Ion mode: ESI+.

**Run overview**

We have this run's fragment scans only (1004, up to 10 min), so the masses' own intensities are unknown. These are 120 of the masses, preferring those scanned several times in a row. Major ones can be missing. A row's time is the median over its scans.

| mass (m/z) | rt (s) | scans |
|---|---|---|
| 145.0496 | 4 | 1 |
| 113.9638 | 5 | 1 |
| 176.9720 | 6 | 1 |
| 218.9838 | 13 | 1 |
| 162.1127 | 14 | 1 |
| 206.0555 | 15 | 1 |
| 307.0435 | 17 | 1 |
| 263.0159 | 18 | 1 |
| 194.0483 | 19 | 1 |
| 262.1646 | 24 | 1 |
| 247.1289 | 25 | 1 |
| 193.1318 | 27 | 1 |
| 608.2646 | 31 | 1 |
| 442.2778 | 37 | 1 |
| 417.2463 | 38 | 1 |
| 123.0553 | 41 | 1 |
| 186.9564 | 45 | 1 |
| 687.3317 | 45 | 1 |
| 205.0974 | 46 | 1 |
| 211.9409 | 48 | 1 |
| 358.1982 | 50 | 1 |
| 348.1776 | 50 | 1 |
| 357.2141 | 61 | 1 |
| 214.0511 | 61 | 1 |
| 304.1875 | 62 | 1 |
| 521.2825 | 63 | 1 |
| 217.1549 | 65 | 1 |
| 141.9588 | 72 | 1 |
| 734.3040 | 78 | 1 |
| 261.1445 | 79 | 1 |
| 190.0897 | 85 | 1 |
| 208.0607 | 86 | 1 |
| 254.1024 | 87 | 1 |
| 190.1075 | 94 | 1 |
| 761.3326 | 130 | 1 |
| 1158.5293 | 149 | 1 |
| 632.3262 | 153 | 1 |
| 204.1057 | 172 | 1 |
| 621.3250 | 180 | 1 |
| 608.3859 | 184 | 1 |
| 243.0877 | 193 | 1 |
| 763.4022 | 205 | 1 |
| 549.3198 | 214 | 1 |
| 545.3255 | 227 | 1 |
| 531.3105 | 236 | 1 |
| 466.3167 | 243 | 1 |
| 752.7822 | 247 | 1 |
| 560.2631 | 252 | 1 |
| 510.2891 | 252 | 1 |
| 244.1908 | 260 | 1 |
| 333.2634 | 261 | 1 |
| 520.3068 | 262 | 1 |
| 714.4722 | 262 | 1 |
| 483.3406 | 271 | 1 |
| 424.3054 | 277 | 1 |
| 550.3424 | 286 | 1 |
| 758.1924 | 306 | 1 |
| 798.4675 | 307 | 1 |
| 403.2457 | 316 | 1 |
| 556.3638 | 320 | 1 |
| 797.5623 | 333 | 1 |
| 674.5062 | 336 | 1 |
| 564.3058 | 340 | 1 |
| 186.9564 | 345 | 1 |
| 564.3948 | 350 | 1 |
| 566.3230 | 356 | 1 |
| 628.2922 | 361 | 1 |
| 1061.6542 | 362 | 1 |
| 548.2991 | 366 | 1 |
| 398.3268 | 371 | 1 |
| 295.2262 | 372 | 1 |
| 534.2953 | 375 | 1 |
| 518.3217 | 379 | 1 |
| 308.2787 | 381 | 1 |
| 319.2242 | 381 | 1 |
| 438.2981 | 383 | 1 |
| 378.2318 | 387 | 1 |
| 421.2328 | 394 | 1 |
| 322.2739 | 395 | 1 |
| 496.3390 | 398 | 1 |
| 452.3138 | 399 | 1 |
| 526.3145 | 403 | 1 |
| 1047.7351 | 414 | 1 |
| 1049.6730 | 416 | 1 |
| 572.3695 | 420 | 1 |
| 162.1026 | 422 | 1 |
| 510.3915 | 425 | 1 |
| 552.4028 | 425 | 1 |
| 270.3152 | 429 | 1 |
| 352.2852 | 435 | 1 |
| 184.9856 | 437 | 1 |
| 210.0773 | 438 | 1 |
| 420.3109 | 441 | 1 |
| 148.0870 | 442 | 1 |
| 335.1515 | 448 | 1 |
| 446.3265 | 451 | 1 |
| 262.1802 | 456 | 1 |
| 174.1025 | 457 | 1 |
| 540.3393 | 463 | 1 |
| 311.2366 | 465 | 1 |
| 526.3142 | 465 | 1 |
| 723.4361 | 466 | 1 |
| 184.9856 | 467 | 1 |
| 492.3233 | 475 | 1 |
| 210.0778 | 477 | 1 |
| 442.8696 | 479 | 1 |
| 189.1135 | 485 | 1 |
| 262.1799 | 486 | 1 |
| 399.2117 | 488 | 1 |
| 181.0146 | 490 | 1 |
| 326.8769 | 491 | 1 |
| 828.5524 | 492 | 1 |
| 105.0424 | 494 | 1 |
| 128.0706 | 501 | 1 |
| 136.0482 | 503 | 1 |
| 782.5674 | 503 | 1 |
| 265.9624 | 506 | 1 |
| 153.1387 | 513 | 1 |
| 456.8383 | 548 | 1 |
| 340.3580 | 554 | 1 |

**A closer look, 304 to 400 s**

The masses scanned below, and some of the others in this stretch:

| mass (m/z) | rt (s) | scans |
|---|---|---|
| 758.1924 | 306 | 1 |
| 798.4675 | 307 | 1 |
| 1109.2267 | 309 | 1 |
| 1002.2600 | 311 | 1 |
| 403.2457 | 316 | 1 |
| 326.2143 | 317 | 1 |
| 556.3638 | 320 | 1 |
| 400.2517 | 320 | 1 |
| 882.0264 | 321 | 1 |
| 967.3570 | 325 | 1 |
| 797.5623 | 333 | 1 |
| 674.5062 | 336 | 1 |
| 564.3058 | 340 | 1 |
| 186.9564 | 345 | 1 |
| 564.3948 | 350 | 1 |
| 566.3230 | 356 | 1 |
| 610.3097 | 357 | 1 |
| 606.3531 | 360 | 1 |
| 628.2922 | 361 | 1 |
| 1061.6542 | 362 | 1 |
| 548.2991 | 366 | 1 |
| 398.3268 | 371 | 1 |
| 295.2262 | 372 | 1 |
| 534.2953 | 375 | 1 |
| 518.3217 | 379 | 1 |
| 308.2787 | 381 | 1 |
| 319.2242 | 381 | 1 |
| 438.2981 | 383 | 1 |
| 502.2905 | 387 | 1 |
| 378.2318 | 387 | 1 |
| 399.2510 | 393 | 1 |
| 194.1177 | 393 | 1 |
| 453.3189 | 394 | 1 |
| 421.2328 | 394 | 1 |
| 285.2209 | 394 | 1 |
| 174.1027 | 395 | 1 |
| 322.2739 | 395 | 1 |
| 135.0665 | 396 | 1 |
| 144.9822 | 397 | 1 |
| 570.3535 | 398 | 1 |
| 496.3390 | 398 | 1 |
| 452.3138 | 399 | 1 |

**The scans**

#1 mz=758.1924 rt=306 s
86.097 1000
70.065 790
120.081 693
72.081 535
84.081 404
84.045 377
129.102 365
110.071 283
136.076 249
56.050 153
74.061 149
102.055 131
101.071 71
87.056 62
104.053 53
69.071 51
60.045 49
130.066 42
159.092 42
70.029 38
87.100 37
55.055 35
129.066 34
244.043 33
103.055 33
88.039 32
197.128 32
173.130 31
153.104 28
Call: Fragments with one fitting formula: 120.081 C8H10N+, 86.097 C5H12N+, 84.081 C5H10N+, 72.081 C4H10N+, 70.065 C4H8N+. Often a marker: 120.081 (phenylalanine immonium), 86.097 (leucine or isoleucine immonium), 84.081 (lysine or pipecolate immonium); isomers are possible. No confident formula. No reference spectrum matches.

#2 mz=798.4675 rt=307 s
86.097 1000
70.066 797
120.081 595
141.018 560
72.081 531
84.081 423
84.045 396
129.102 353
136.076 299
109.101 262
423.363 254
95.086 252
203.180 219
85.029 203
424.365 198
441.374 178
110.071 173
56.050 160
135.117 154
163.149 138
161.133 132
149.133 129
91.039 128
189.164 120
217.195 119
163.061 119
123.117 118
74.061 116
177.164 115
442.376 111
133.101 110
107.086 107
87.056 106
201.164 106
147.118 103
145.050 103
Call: Fragments with one fitting formula: 120.081 C8H10N+, 86.097 C5H12N+, 84.081 C5H10N+, 72.081 C4H10N+, 70.066 C4H8N+. Often a marker: 120.081 (phenylalanine immonium), 86.097 (leucine or isoleucine immonium), 84.081 (lysine or pipecolate immonium); isomers are possible. No confident formula. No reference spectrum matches.

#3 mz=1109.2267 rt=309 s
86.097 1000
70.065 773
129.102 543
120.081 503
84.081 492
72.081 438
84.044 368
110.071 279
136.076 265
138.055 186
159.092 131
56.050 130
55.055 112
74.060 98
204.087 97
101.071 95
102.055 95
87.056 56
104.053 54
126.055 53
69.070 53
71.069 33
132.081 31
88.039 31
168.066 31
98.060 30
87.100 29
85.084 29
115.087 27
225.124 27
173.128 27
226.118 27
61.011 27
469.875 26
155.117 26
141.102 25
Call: Fragments with one fitting formula: 129.102 C6H13N2O+, 120.081 C8H10N+, 86.097 C5H12N+, 84.081 C5H10N+, 70.065 C4H8N+. Often a marker: 120.081 (phenylalanine immonium), 86.097 (leucine or isoleucine immonium), 84.081 (lysine or pipecolate immonium); isomers are possible. No confident formula. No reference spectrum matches.

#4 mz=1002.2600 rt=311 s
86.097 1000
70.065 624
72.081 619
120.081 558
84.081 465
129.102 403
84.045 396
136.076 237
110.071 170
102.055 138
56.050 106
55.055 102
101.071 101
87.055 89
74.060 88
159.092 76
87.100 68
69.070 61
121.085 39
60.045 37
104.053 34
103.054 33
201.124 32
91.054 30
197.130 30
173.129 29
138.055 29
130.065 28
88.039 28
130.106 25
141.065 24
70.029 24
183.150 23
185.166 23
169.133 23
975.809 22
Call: Fragments with one fitting formula: 120.081 C8H10N+, 86.097 C5H12N+, 84.081 C5H10N+, 72.081 C4H10N+, 70.065 C4H8N+. Often a marker: 120.081 (phenylalanine immonium), 86.097 (leucine or isoleucine immonium), 84.081 (lysine or pipecolate immonium); isomers are possible. No confident formula. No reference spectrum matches.

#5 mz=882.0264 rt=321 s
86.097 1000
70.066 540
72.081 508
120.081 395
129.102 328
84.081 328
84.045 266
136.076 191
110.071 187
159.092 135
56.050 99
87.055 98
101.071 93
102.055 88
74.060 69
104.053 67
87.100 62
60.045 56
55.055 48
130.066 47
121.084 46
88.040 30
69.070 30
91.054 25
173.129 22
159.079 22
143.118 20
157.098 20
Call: Fragments with one fitting formula: 129.102 C6H13N2O+, 120.081 C8H10N+, 86.097 C5H12N+, 72.081 C4H10N+, 70.066 C4H8N+. Often a marker: 120.081 (phenylalanine immonium), 86.097 (leucine or isoleucine immonium), 70.066 (proline immonium); isomers are possible. No confident formula. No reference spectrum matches.

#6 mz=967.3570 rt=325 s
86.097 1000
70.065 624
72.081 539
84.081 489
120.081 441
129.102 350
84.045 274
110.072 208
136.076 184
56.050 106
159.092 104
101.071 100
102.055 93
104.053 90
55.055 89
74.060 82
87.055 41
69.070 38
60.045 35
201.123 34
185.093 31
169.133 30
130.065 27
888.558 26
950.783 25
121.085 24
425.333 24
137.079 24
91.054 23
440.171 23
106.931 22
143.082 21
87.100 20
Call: Fragments with one fitting formula: 120.081 C8H10N+, 86.097 C5H12N+, 84.081 C5H10N+, 72.081 C4H10N+, 70.065 C4H8N+. Often a marker: 120.081 (phenylalanine immonium), 86.097 (leucine or isoleucine immonium), 84.081 (lysine or pipecolate immonium); isomers are possible. No confident formula. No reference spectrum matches.

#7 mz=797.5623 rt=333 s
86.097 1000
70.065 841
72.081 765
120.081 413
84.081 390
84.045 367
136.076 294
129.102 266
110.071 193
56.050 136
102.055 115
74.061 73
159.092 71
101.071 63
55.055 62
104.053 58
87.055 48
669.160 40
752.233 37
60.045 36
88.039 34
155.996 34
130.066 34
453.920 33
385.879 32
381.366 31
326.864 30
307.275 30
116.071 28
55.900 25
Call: Fragments with one fitting formula: 120.081 C8H10N+, 86.097 C5H12N+, 84.081 C5H10N+, 72.081 C4H10N+, 70.065 C4H8N+. Often a marker: 120.081 (phenylalanine immonium), 86.097 (leucine or isoleucine immonium), 84.081 (lysine or pipecolate immonium); isomers are possible. No confident formula. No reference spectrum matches.

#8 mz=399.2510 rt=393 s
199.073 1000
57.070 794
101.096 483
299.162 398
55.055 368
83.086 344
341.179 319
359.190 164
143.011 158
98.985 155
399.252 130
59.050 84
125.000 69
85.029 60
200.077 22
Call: Likely Tri(butoxyethyl)phosphate, CCCCOCCOP(=O)(OCCOCCCC)OCCOCCCC (C18H39O7P, [M+H]+).
Structure candidates for C18H39O7P [M+H]+, most likely first: 85% Tri(butoxyethyl)phosphate, CCCCOCCOP(=O)(OCCOCCCC)OCCOCCCC; 15% other

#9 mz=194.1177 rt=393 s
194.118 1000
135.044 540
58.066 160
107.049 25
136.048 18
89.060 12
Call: Losses from the precursor: C3H9N to 135.044. Tentatively (4-carboxyphenyl)methyl-trimethylazanium, C[N+](C)(C)Cc1ccc(C(=O)O)cc1 (C11H16NO2, [M]+).
Structure candidates for C11H16NO2 [M]+, most likely first: 58% (4-carboxyphenyl)methyl-trimethylazanium, C[N+](C)(C)Cc1ccc(C(=O)O)cc1; 6% (3-carboxyphenyl)methyl-trimethylazanium, C[N+](C)(C)Cc1cccc(C(=O)O)c1; 36% other

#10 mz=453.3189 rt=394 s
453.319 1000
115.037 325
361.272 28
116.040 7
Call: Ion C24H46NaO6+, likely [M+Na]+ of C24H46O6; structure open.

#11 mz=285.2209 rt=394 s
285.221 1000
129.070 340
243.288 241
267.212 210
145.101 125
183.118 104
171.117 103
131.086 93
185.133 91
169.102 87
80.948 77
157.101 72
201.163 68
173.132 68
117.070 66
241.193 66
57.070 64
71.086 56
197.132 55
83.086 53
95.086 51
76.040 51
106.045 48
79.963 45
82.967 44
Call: Losses from the precursor: H2O to 267.212. Composition C20H29O+; not identified further. A better scan would help confirm this.

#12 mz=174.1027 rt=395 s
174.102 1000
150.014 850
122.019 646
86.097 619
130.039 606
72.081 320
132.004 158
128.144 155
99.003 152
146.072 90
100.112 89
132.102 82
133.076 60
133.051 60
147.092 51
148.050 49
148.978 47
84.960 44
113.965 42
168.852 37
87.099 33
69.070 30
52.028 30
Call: Losses from the precursor: C2H4 to 146.072. Best ion formula, uncertain: C10H12N3+. A better scan would help confirm this.

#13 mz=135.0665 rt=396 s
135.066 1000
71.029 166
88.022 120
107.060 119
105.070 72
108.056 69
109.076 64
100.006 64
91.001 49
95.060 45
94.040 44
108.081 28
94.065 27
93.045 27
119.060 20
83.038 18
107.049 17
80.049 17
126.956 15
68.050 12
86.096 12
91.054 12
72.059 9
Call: Losses from the precursor: HCN to 108.056. Assigned product ions: 108.056 C5H6N3+, 95.060 C5H7N2+. Best ion formula, uncertain: C6H7N4+.

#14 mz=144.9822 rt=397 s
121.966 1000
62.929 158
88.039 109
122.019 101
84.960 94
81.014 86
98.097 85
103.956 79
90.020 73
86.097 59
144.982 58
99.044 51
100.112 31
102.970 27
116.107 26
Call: Likely inorganic or metal-containing ion.

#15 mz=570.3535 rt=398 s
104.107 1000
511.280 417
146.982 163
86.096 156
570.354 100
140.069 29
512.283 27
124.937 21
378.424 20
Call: Losses from the precursor: C3H9N to 511.280. A weak lead: LPC 20:2, C28H54NO7P, [M+Na]+.

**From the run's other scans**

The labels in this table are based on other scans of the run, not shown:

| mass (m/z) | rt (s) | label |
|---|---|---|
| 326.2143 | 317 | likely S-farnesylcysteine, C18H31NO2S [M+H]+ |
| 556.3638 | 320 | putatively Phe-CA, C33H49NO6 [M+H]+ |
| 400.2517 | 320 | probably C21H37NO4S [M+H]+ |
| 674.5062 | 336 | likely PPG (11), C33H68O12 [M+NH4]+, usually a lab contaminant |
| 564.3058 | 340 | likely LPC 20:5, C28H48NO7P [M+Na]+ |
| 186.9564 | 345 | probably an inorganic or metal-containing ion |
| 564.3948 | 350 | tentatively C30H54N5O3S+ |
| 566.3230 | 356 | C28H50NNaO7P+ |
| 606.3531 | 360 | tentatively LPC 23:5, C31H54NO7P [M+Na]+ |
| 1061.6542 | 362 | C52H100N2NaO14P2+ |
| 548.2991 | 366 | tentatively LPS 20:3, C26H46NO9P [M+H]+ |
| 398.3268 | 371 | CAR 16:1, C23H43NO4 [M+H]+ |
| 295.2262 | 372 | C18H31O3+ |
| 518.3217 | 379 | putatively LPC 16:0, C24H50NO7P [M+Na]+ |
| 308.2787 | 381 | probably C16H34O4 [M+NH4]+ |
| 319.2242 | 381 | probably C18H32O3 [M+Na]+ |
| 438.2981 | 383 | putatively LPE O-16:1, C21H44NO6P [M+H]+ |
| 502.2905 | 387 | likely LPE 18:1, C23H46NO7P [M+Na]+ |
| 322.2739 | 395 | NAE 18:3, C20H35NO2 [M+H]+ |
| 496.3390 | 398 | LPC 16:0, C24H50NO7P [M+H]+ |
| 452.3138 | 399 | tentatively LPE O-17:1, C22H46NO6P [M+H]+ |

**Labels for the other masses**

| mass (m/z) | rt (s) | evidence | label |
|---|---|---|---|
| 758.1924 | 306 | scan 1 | unknown |
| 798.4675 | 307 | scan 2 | unknown |
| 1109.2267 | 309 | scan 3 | unknown |
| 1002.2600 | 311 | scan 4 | unknown |
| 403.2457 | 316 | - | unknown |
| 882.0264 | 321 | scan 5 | unknown |
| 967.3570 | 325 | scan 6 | unknown |
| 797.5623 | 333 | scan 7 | unknown |
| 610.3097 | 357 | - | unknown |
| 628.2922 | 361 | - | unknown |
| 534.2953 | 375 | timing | probably [M+K]+ of the molecule that gives 518.3217 (putatively LPC 16:0) |
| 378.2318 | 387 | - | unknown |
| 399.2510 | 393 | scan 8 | likely Tri(butoxyethyl)phosphate, C18H39O7P [M+H]+, usually a lab contaminant |
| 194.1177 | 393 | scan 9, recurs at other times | tentatively (4-carboxyphenyl)methyl-trimethylazanium, C11H16NO2 [M]+, usually a lab contaminant (perhaps background, or a peak's tail) |
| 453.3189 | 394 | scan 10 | probably C24H46O6 [M+Na]+ |
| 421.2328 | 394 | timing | probably [M+Na]+ of the molecule that gives 399.2510 (likely Tri(butoxyethyl)phosphate), usually a lab contaminant |
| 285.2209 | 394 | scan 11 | probably C20H29O+ |
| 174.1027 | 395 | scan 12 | tentatively C10H12N3+ |
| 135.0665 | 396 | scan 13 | tentatively C6H7N4+ |
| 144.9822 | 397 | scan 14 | probably an inorganic or metal-containing ion |
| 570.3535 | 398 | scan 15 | tentatively LPC 20:2, C28H54NO7P [M+Na]+ |

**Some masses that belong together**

- At 379 s, 2 masses probably come from one molecule, putatively LPC 16:0 (C24H50NO7P): 518.3217 [M+Na]+ and 534.2953 [M+K]+.
- At 393 s, 2 masses probably come from one molecule, likely Tri(butoxyethyl)phosphate (C18H39O7P), usually a lab contaminant: 399.2510 [M+H]+ and 421.2328 [M+Na]+.